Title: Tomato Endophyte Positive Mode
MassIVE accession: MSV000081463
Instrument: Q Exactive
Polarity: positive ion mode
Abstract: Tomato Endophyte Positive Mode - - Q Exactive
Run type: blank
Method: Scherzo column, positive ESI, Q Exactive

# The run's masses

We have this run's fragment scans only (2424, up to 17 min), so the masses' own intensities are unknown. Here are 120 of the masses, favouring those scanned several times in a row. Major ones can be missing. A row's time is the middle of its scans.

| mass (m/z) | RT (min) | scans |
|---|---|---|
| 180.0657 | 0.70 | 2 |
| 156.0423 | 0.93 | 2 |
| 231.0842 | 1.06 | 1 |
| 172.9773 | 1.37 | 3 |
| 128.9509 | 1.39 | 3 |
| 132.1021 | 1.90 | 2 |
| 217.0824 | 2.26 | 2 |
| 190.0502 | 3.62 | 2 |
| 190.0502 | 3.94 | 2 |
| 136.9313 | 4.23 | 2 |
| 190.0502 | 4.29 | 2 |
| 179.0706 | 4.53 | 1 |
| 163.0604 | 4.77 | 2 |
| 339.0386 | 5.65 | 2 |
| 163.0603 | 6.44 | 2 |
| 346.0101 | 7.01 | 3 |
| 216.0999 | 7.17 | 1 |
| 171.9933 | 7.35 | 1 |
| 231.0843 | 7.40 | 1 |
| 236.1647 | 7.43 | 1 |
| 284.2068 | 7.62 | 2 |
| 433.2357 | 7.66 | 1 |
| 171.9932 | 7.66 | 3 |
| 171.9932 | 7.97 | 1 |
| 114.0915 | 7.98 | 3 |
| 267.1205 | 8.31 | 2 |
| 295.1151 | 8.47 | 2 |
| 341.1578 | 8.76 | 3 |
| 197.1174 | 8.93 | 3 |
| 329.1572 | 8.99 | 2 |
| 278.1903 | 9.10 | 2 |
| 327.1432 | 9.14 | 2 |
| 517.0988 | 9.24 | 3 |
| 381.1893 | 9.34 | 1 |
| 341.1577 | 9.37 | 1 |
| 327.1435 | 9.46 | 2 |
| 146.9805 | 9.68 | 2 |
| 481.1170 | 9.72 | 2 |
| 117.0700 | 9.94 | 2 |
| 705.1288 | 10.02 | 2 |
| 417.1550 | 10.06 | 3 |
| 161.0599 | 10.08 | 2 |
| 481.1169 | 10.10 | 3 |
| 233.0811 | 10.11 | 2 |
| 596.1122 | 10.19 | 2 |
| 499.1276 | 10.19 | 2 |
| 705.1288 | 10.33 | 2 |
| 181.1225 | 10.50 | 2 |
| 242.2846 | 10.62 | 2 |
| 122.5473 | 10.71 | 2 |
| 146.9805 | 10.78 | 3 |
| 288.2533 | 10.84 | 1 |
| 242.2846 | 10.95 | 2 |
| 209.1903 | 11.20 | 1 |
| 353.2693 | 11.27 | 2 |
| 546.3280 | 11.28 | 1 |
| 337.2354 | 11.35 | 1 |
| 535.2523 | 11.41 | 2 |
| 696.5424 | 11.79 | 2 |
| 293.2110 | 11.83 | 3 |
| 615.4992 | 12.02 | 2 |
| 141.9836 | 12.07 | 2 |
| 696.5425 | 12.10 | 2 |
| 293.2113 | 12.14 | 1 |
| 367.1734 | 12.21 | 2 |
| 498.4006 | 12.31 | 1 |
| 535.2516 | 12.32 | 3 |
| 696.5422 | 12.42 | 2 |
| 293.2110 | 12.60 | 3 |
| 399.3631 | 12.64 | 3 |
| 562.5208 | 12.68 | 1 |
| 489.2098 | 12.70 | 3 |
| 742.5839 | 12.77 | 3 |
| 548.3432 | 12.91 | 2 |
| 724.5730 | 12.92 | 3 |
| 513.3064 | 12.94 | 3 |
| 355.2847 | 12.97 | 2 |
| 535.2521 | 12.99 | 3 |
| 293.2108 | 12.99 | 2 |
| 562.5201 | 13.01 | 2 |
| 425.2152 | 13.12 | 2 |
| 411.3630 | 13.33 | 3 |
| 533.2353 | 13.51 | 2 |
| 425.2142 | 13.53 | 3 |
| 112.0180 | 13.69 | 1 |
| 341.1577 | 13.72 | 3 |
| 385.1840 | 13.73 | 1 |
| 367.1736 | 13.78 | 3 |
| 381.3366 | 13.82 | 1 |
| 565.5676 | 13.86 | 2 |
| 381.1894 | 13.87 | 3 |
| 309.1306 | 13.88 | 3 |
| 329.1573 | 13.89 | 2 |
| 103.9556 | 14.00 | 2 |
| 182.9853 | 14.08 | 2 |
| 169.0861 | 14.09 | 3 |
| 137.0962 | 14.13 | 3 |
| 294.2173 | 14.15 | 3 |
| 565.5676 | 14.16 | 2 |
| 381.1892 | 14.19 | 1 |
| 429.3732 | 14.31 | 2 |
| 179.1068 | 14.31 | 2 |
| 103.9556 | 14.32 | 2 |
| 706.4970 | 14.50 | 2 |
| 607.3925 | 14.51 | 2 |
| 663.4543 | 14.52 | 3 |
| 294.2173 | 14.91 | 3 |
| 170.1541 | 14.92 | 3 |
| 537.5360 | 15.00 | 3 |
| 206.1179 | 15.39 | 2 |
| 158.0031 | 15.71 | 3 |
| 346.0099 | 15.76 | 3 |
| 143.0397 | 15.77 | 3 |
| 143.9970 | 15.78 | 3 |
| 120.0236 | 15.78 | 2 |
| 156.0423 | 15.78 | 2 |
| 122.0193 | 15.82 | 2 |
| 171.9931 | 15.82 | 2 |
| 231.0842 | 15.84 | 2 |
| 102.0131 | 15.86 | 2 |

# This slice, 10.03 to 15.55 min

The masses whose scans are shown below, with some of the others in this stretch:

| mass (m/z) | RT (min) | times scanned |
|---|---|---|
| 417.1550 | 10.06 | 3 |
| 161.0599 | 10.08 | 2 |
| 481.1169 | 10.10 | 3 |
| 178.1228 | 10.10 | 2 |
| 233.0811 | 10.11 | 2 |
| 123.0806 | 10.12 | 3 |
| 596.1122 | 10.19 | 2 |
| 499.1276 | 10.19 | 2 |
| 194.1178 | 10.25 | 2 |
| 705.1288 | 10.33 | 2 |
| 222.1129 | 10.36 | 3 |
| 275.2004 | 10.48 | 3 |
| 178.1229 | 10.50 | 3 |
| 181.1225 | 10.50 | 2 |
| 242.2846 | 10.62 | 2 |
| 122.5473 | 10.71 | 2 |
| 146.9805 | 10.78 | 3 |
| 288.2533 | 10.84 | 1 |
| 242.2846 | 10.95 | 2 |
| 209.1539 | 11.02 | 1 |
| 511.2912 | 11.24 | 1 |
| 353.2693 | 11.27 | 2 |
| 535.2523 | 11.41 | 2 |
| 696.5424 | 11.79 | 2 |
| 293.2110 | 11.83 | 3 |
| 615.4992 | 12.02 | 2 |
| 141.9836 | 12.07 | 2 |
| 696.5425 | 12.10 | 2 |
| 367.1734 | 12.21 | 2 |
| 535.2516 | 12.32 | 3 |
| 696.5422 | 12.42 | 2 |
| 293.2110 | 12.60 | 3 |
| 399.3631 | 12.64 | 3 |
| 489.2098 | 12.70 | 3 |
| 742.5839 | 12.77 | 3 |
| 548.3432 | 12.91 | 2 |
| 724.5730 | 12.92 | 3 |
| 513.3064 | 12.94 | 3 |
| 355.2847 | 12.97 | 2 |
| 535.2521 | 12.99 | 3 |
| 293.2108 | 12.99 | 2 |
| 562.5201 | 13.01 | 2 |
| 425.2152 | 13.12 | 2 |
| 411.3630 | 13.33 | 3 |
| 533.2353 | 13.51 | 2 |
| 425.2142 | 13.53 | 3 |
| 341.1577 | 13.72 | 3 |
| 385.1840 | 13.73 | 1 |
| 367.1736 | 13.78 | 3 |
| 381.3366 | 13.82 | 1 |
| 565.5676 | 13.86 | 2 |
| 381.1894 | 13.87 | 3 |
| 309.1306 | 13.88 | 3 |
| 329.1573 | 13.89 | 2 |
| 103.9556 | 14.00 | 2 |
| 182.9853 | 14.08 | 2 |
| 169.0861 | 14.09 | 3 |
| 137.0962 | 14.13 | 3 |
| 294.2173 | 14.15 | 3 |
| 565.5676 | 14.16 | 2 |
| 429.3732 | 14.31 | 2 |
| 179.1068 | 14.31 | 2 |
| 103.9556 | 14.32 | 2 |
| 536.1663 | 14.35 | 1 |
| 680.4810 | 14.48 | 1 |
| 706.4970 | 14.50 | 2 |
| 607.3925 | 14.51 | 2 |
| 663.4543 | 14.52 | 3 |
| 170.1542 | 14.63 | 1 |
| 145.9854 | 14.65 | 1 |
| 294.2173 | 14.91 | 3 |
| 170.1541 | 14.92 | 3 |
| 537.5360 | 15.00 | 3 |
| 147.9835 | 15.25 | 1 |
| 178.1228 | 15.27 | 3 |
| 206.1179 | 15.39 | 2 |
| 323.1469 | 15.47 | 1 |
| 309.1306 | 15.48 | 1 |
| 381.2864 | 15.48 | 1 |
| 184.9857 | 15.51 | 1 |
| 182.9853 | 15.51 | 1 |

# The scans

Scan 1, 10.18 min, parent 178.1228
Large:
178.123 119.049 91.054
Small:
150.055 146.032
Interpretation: Ion formula C11H16NO+; adduct and structure open. (p = 1.00).
Fragment ions:
178.123 = C11H16NO+ (precursor)
119.049 = C8H7O+ (loss of C3H9N)
91.054 = C7H7+ (loss of C4H9NO)
Ranked candidates for C11H16NO [M]+:
[(E)-2-(4-hydroxyphenyl)ethenyl]-trimethylazanium, C[N+](C)(C)C=Cc1ccc(O)cc1 12%
trimethyl(phenacyl)azanium, C[N+](C)(C)CC(=O)c1ccccc1 10%
trimethyl-(4-methylbenzoyl)azanium, Cc1ccc(C(=O)[N+](C)(C)C)cc1 6%
(2-formylphenyl)methyl-trimethylazanium, C[N+](C)(C)Cc1ccccc1C=O 5%
something else 67%

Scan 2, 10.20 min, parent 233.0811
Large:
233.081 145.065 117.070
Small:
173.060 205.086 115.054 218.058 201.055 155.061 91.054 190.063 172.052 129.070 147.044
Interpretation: Ion formula C13H13O4+; adduct and structure open. (p = 1.00).
Fragment ions:
233.081 = C13H13O4+ (precursor)
218.058 = C12H10O4+•
205.086 = C12H13O3+ (loss of CO)
201.055 = C12H9O3+ (loss of CH4O)
190.063 = C11H10O3+•
173.060 = C11H9O2+ (loss of C2H4O2)
172.052 = C11H8O2+•
147.044 = C9H7O2+ (loss of C4H6O2)
145.065 = C10H9O+ (loss of C3H4O3)
129.070 = C10H9+ (loss of C3H4O4)
117.070 = C9H9+ (loss of C4H4O4)
115.054 = C9H7+ (loss of C4H6O4)
91.054 = C7H7+ (loss of C6H6O4)

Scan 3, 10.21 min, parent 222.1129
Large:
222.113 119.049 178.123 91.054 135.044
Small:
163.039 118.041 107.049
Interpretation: Ion formula C12H16NO3+; adduct and structure open. (p = 1.00).
Fragment ions:
222.113 = C12H16NO3+ (precursor)
178.123 = C11H16NO+ (loss of CO2)
163.039 = C9H7O3+ (loss of C3H9N)
135.044 = C8H7O2+ (loss of C4H9NO)
119.049 = C8H7O+ (loss of C4H9NO2)
118.041 = C8H6O+•
107.049 = C7H7O+ (loss of C5H9NO2)
91.054 = C7H7+ (loss of C5H9NO3)

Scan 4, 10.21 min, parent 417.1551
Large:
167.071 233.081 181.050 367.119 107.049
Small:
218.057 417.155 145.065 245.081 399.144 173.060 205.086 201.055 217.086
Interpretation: Ion formula C22H25O8+; adduct and structure open. (p = 1.00). Class: Furanoid lignans.
Fragment ions:
417.155 = C22H25O8+ (precursor)
399.144 = C22H23O7+ (loss of H2O)
367.119 = C21H19O6+
245.081 = C14H13O4+ (loss of C8H12O4)
233.081 = C13H13O4+ (loss of C9H12O4)
218.057 = C12H10O4+•
217.086 = C13H13O3+
205.086 = C12H13O3+
201.055 = C12H9O3+
181.050 = C9H9O4+
173.060 = C11H9O2+
167.071 = C9H11O3+
145.065 = C10H9O+
107.049 = C7H7O+

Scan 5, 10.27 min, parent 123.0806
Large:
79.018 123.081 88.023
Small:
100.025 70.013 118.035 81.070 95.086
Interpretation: C8H11O+; most likely C8H10O as [M+H]+. No structure assigned. (p = 0.96).
Fragment ions:
123.081 = C8H11O+ (precursor)
95.086 = C7H11+ (loss of CO)
81.070 = C6H9+ (loss of C2H2O)
79.018 = C5H3O+ (loss of C3H8)

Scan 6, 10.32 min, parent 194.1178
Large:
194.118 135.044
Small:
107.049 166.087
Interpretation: Ion formula C11H16NO2+; adduct and structure open. (p = 0.99).
Fragment ions:
194.118 = C11H16NO2+ (precursor)
135.044 = C8H7O2+ (loss of C3H9N)
107.049 = C7H7O+ (loss of C4H9NO)

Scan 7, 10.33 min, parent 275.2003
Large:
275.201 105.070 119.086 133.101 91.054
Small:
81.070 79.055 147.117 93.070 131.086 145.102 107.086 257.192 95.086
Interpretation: Ion formula C18H27O2+; adduct and structure open. (p = 1.00). Class: Fatty Acyls.
Fragment ions:
275.201 = C18H27O2+ (precursor)
257.192 = C18H25O+ (loss of H2O)
147.117 = C11H15+ (loss of C7H12O2)
145.102 = C11H13+ (loss of C7H14O2)
133.101 = C10H13+ (loss of C8H14O2)
131.086 = C10H11+ (loss of C8H16O2)
119.086 = C9H11+ (loss of C9H16O2)
107.086 = C8H11+ (loss of C10H16O2)
105.070 = C8H9+ (loss of C10H18O2)
95.086 = C7H11+ (loss of C11H16O2)
93.070 = C7H9+ (loss of C11H18O2)
91.054 = C7H7+ (loss of C11H20O2)
81.070 = C6H9+ (loss of C12H18O2)
79.055 = C6H7+ (loss of C12H20O2)

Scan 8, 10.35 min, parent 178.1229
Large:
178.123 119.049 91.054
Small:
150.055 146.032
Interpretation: Ion formula C11H16NO+; adduct and structure open. (p = 1.00).
Fragment ions:
178.123 = C11H16NO+ (precursor)
119.049 = C8H7O+ (loss of C3H9N)
91.054 = C7H7+ (loss of C4H9NO)
Ranked candidates for C11H16NO [M]+:
[(E)-2-(4-hydroxyphenyl)ethenyl]-trimethylazanium, C[N+](C)(C)C=Cc1ccc(O)cc1 12%
trimethyl(phenacyl)azanium, C[N+](C)(C)CC(=O)c1ccccc1 10%
trimethyl-(4-methylbenzoyl)azanium, Cc1ccc(C(=O)[N+](C)(C)C)cc1 6%
(2-formylphenyl)methyl-trimethylazanium, C[N+](C)(C)Cc1ccccc1C=O 5%
something else 67%

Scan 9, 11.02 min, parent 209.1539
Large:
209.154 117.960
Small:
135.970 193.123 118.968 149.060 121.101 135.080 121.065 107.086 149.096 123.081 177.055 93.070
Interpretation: C13H21O2+; most likely C13H20O2 as [M+H]+. No structure assigned. (p = 0.88).
Fragment ions:
209.154 = C13H21O2+ (precursor)
193.123 = C12H17O2+ (loss of CH4)
149.096 = C10H13O+ (loss of C3H8O)
135.080 = C9H11O+ (loss of C4H10O)
123.081 = C8H11O+ (loss of C5H10O)
121.101 = C9H13+ (loss of C4H8O2)
121.065 = C8H9O+ (loss of C5H12O)
107.086 = C8H11+ (loss of C5H10O2)
93.070 = C7H9+ (loss of C6H12O2)

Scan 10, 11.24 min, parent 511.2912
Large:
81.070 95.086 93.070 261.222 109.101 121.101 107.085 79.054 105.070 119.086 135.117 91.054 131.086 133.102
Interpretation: Tentative composition C27H43O9+. (p = 0.81).
Fragment ions:
261.222 = C18H29O+
135.117 = C10H15+
133.102 = C10H13+
131.086 = C10H11+
121.101 = C9H13+
119.086 = C9H11+
109.101 = C8H13+
107.085 = C8H11+
105.070 = C8H9+
95.086 = C7H11+
93.070 = C7H9+
91.054 = C7H7+
81.070 = C6H9+
79.054 = C6H7+

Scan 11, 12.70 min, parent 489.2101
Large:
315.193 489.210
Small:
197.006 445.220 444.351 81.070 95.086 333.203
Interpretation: C24H34NaO9+; most likely C24H34O9 as [M+Na]+. No structure assigned. (p = 0.96).
Fragment ions:
489.210 = C24H34NaO9+ (precursor)
445.220 = C23H34NaO7+ (loss of CO2)
315.193 = C18H28NaO3+ (loss of C6H6O6)
197.006 = C6H6NaO6+
95.086 = C7H11+
81.070 = C6H9+

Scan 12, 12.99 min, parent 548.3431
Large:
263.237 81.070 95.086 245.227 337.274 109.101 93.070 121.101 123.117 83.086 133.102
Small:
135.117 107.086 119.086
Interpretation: C27H50NO10+; most likely C27H46O10 as [M+NH4]+. No structure assigned. (p = 0.92). Class: Fatty Acyls.
Fragment ions:
337.274 = C21H37O3+
263.237 = C18H31O+
245.227 = C18H29+
135.117 = C10H15+
133.102 = C10H13+
123.117 = C9H15+
121.101 = C9H13+
119.086 = C9H11+
109.101 = C8H13+
107.086 = C8H11+
95.086 = C7H11+
93.070 = C7H9+
83.086 = C6H11+
81.070 = C6H9+

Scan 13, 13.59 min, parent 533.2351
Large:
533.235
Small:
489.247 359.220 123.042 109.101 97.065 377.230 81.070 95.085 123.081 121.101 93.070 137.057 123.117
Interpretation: C26H38NaO10+; most likely C26H38O10 as [M+Na]+. No structure assigned. (p = 0.93).
Fragment ions:
533.235 = C26H38NaO10+ (precursor)
489.247 = C25H38NaO8+ (loss of CO2)
377.230 = C20H34NaO5+ (loss of C6H4O5)
359.220 = C20H32NaO4+ (loss of C6H6O6)
137.057 = C6H10NaO2+
123.117 = C9H15+
123.081 = C8H11O+
123.042 = C5H8NaO2+
121.101 = C9H13+
109.101 = C8H13+
97.065 = C6H9O+
95.085 = C7H11+
93.070 = C7H9+
81.070 = C6H9+

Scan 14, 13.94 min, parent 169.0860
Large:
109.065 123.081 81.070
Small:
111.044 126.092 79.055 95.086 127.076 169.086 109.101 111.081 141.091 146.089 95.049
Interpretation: C9H13O3+; most likely C9H12O3 as [M+H]+. No structure assigned. (p = 0.81).
Fragment ions:
169.086 = C9H13O3+ (precursor)
141.091 = C8H13O2+ (loss of CO)
127.076 = C7H11O2+ (loss of C2H2O)
123.081 = C8H11O+ (loss of CH2O2)
111.081 = C7H11O+ (loss of C2H2O2)
111.044 = C6H7O2+ (loss of C3H6O)
109.065 = C7H9O+ (loss of C2H4O2)
95.086 = C7H11+ (loss of C2H2O3)
95.049 = C6H7O+ (loss of C3H6O2)
81.070 = C6H9+ (loss of C3H4O3)
79.055 = C6H7+ (loss of C3H6O3)
Ranked candidates for C9H12O3 [M+H]+:
3-methyl-2-(3-oxobutyl)-2H-furan-5-one, CC(=O)CCC1OC(=O)C=C1C 27%
3,5-dimethyl-5-(2-oxopropyl)furan-2-one, CC(=O)CC1(C)C=C(C)C(=O)O1 14%
CC(=O)CCC1=C(C)COC1=O (in silico) 5%
something else 54%

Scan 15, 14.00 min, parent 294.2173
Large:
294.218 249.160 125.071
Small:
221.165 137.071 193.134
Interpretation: Formula only (level 4): ion C16H28N3O2+; adduct uncertain.
Fragment ions:
294.218 = C16H28N3O2+ (precursor)
249.160 = C14H21N2O2+ (loss of C2H7N)
221.165 = C13H21N2O+ (loss of C3H7NO)
193.134 = C11H17N2O+ (loss of C5H11NO)
137.071 = C7H9N2O+ (loss of C9H19NO)
125.071 = C6H9N2O+ (loss of C10H19NO)

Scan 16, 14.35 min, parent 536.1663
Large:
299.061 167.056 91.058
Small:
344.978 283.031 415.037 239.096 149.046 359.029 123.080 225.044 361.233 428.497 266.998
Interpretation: Likely siloxane background ion. (p = 0.95)

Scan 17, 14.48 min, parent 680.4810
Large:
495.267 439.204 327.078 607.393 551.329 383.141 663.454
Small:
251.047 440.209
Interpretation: Likely Tris(2,4-di-tert-butylphenyl)phosphate, CC(C)(C)c1ccc(OP(=O)(Oc2ccc(C(C)(C)C)cc2C(C)(C)C)Oc2ccc(C(C)(C)C)cc2C(C)(C)C)c(C(C)(C)C)c1 (C42H63O4P, [M+NH4]+). (p = 0.83). Class: Organic phosphoric acids and derivatives.
Fragment ions:
663.454 = C42H64O4P+ (loss of NH3)
607.393 = C38H56O4P+ (loss of C4H11N)
551.329 = C34H48O4P+ (loss of C8H19N)
495.267 = C30H40O4P+ (loss of C12H27N)
439.204 = C26H32O4P+
383.141 = C22H24O4P+
327.078 = C18H16O4P+
251.047 = C12H12O4P+
Ranked candidates for C42H63O4P [M+NH4]+:
Tris(2,4-di-tert-butylphenyl)phosphate, CC(C)(C)c1ccc(OP(=O)(Oc2ccc(C(C)(C)C)cc2C(C)(C)C)Oc2ccc(C(C)(C)C)cc2C(C)(C)C)c(C(C)(C)C)c1 83%
something else 17%

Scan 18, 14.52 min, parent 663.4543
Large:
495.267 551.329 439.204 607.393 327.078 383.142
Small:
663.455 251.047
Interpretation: Comes out with scan 17, and the two masses fit one molecule, C42H63O4P, as [M+NH4]+ there and [M+H]+ here. Neutral formula C42H63O4P ([M+H]+); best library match Tris(2,4-di-tert-butylphenyl)phosphate, SMILES CC(C)(C)c1ccc(OP(=O)(Oc2ccc(C(C)(C)C)cc2C(C)(C)C)Oc2ccc(C(C)(C)C)cc2C(C)(C)C)c(C(C)(C)C)c1. Compound class: Organic acids and derivatives / Organic phosphoric acids and derivatives.
Fragment ions:
663.455 = C42H64O4P+ (precursor)
607.393 = C38H56O4P+ (loss of C4H8)
551.329 = C34H48O4P+ (loss of C8H16)
495.267 = C30H40O4P+ (loss of C12H24)
439.204 = C26H32O4P+
383.142 = C22H24O4P+
327.078 = C18H16O4P+

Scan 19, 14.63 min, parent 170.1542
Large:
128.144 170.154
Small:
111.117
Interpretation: C10H20NO+; most likely C10H19NO as [M+H]+. No structure assigned. (p = 0.89).
Fragment ions:
170.154 = C10H20NO+ (precursor)
128.144 = C8H18N+ (loss of C2H2O)
111.117 = C8H15+ (loss of C2H5NO)

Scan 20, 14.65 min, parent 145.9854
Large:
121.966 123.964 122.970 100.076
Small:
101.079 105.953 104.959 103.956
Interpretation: Likely inorganic or metal-containing ion. (p = 0.80)

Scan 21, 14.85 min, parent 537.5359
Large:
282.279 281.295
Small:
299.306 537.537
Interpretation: [M+H]+ of C34H68N2O2; probably N-[2-(hexadecanoylamino)ethyl]hexadecanamide, CCCCCCCCCCCCCCCC(=O)NCCNC(=O)CCCCCCCCCCCCCCC or a near isomer. (p = 0.73). Class: Fatty Acyls.
Fragment ions:
537.537 = C34H69N2O2+ (precursor)
299.306 = C18H39N2O+
282.279 = C18H36NO+
281.295 = C18H37N2+

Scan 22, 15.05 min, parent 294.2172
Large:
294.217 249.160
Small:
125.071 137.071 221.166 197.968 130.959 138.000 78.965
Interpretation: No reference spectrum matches. Ranked ion formulas (unconfirmed): C16H28N3O2+, score 0.68. Under C16H28N3O2+: assigned ions: 249.160 C14H21N2O2+, 221.166 C13H21N2O+, 137.071 C7H9N2O+, 125.071 C6H9N2O+. Mass differences fit C2H7N to 249.160.

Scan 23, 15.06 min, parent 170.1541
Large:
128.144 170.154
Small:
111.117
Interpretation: C10H20NO+; most likely C10H19NO as [M+H]+. No structure assigned. (p = 0.89).
Fragment ions:
170.154 = C10H20NO+ (precursor)
128.144 = C8H18N+ (loss of C2H2O)
111.117 = C8H15+ (loss of C2H5NO)

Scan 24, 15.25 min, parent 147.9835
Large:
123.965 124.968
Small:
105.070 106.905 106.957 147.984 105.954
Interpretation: Likely inorganic or metal-containing ion. (p = 0.80)

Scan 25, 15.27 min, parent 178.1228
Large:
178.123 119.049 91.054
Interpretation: Ion formula C11H16NO+; adduct and structure open. (p = 1.00).
Fragment ions:
178.123 = C11H16NO+ (precursor)
119.049 = C8H7O+ (loss of C3H9N)
91.054 = C7H7+ (loss of C4H9NO)
Ranked candidates for C11H16NO [M]+:
trimethyl(phenacyl)azanium, C[N+](C)(C)CC(=O)c1ccccc1 28%
(2-formylphenyl)methyl-trimethylazanium, C[N+](C)(C)Cc1ccccc1C=O 18%
[(E)-2-(4-hydroxyphenyl)ethenyl]-trimethylazanium, C[N+](C)(C)C=Cc1ccc(O)cc1 13%
trimethyl-(4-methylbenzoyl)azanium, Cc1ccc(C(=O)[N+](C)(C)C)cc1 5%
something else 36%

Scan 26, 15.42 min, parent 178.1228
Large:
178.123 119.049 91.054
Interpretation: Ion formula C11H16NO+; adduct and structure open. (p = 1.00).
Fragment ions:
178.123 = C11H16NO+ (precursor)
119.049 = C8H7O+ (loss of C3H9N)
91.054 = C7H7+ (loss of C4H9NO)
Ranked candidates for C11H16NO [M]+:
trimethyl(phenacyl)azanium, C[N+](C)(C)CC(=O)c1ccccc1 28%
(2-formylphenyl)methyl-trimethylazanium, C[N+](C)(C)Cc1ccccc1C=O 18%
[(E)-2-(4-hydroxyphenyl)ethenyl]-trimethylazanium, C[N+](C)(C)C=Cc1ccc(O)cc1 13%
trimethyl-(4-methylbenzoyl)azanium, Cc1ccc(C(=O)[N+](C)(C)C)cc1 5%
something else 36%

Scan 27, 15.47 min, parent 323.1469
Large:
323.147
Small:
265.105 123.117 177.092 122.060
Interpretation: C15H24NaO6+; most likely C15H24O6 as [M+Na]+. No structure assigned. This scan alone may not settle the call. (p = 0.83).
Fragment ions:
323.147 = C15H24NaO6+ (precursor)
265.105 = C12H18NaO5+ (loss of C3H6O)
177.092 = C11H13O2+
123.117 = C9H15+

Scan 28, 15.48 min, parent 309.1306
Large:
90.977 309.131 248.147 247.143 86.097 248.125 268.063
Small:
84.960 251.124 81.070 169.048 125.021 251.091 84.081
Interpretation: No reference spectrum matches. No confident formula. By mass alone: 86.097 C5H12N+, 81.070 C6H9+. Possible markers: 86.097 (leucine or isoleucine immonium).

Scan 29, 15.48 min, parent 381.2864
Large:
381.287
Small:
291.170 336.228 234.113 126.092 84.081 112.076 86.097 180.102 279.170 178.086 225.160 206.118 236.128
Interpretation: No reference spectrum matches. Ranked ion formulas (unconfirmed): C20H37N4O3+, score 0.11. Mass differences fit C2H7N to 336.228. By mass alone: 86.097 C5H12N+, 84.081 C5H10N+. Possible markers: 86.097 (leucine or isoleucine immonium), 84.081 (lysine or pipecolate immonium).

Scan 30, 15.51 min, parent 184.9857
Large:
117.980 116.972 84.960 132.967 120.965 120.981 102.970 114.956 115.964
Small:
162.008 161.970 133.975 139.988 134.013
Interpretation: Likely inorganic or metal-containing ion. (p = 0.80)

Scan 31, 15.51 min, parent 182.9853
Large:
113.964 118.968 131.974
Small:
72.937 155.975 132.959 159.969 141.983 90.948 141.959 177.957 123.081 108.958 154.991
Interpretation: Likely inorganic or metal-containing ion. (p = 0.80)

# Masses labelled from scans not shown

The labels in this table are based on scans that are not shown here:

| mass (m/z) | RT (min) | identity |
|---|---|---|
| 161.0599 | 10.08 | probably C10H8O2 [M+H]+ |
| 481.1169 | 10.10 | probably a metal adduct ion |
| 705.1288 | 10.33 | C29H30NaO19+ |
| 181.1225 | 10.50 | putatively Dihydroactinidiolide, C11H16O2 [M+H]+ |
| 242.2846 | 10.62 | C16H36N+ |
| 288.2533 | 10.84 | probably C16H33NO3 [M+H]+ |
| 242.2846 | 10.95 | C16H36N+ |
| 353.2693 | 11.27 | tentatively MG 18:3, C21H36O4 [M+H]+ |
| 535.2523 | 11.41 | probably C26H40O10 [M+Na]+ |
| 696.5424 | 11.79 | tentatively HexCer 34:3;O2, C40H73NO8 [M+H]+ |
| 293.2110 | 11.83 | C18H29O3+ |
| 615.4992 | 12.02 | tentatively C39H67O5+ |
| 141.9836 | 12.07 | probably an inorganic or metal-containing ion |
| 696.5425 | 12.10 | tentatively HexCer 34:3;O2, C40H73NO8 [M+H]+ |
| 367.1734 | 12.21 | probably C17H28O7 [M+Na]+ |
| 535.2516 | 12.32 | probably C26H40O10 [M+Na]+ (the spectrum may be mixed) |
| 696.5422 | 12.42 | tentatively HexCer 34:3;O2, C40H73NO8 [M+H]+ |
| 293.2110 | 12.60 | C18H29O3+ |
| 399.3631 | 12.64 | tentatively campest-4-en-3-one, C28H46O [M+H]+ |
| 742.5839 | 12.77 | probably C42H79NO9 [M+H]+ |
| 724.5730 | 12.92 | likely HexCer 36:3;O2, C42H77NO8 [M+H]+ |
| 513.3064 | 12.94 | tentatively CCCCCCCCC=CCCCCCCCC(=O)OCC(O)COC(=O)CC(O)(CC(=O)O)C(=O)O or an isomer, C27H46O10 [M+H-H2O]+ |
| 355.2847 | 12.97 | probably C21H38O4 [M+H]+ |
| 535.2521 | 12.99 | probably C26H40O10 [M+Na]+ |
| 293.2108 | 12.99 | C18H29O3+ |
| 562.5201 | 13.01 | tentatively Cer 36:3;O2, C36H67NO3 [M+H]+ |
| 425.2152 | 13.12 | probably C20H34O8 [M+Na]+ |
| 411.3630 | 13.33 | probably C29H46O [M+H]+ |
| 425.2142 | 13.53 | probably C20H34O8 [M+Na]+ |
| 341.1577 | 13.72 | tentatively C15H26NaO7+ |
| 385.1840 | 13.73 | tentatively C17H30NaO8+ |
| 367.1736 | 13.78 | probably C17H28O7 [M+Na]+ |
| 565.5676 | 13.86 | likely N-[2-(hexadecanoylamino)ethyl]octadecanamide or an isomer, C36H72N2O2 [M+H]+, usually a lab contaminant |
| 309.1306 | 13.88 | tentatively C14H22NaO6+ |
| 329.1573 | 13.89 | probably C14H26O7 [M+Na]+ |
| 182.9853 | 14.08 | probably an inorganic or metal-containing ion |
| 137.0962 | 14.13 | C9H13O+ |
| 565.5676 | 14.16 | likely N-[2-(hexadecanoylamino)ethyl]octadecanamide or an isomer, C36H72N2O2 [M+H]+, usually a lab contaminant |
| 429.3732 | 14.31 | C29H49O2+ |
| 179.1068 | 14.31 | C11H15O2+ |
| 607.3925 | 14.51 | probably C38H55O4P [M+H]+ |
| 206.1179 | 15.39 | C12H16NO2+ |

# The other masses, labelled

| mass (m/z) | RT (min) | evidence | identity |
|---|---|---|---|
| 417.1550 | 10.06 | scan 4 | C22H25O8+ |
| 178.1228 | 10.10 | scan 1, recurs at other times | C11H16NO+ (perhaps background, or a peak's tail) |
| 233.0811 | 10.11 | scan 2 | C13H13O4+ |
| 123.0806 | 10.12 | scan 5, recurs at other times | probably C8H10O [M+H]+ (perhaps background, or a peak's tail) |
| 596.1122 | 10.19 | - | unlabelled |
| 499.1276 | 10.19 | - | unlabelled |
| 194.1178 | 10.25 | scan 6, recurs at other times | C11H16NO2+ (perhaps background, or a peak's tail) |
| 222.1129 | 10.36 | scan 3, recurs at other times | C12H16NO3+ (perhaps background, or a peak's tail) |
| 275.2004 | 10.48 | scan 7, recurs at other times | C18H27O2+ (perhaps background, or a peak's tail) |
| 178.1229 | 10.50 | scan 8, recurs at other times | C11H16NO+ (perhaps background, or a peak's tail) |
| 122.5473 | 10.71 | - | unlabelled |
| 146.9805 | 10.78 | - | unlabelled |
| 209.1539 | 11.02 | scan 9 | probably C13H20O2 [M+H]+ |
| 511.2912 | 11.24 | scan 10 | tentatively C27H43O9+ |
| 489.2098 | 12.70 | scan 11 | probably C24H34O9 [M+Na]+ |
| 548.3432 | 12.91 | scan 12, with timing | probably [M+NH4]+ of the molecule that gives 513.3064 (C27H46O10) |
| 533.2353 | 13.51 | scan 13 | probably C26H38O10 [M+Na]+ |
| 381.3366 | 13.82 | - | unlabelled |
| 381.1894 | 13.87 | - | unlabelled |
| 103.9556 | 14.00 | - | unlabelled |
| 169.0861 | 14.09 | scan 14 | probably C9H12O3 [M+H]+ |
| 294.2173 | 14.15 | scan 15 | C16H28N3O2+ |
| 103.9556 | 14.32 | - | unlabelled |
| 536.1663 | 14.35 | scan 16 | probably a siloxane background ion |
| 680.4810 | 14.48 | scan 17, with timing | probably [M+NH4]+ of the molecule that gives 663.4543 (putatively Tris(2,4-di-tert-butylphenyl)phosphate), usually a lab contaminant |
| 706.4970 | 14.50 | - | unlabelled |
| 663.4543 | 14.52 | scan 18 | putatively Tris(2,4-di-tert-butylphenyl)phosphate, C42H63O4P [M+H]+, usually a lab contaminant |
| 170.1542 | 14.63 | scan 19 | probably C10H19NO [M+H]+ |
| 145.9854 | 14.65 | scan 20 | probably an inorganic or metal-containing ion |
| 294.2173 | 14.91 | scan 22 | unlabelled |
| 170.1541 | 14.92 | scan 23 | probably C10H19NO [M+H]+ |
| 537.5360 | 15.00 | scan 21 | likely N-[2-(hexadecanoylamino)ethyl]hexadecanamide or an isomer, C34H68N2O2 [M+H]+, usually a lab contaminant |
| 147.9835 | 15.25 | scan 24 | probably an inorganic or metal-containing ion |
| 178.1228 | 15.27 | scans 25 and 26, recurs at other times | C11H16NO+ (perhaps background, or a peak's tail) |
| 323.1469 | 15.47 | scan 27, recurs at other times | probably C15H24O6 [M+Na]+ (perhaps background, or a peak's tail) |
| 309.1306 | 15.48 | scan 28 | unlabelled |
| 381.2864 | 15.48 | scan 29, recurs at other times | unlabelled (perhaps background, or a peak's tail) |
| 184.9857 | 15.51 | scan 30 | probably an inorganic or metal-containing ion |
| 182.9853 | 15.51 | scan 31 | probably an inorganic or metal-containing ion |

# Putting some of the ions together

- At 12.94 min, 2 masses probably come from one molecule, tentatively CCCCCCCCC=CCCCCCCCC(=O)OCC(O)COC(=O)CC(O)(CC(=O)O)C(=O)O or an isomer (C27H46O10): 513.3064 [M+H-H2O]+ and 548.3432 [M+NH4]+.
- At 14.52 min, 2 masses probably come from one molecule, putatively Tris(2,4-di-tert-butylphenyl)phosphate (C42H63O4P), usually a lab contaminant: 663.4543 [M+H]+ and 680.4810 [M+NH4]+.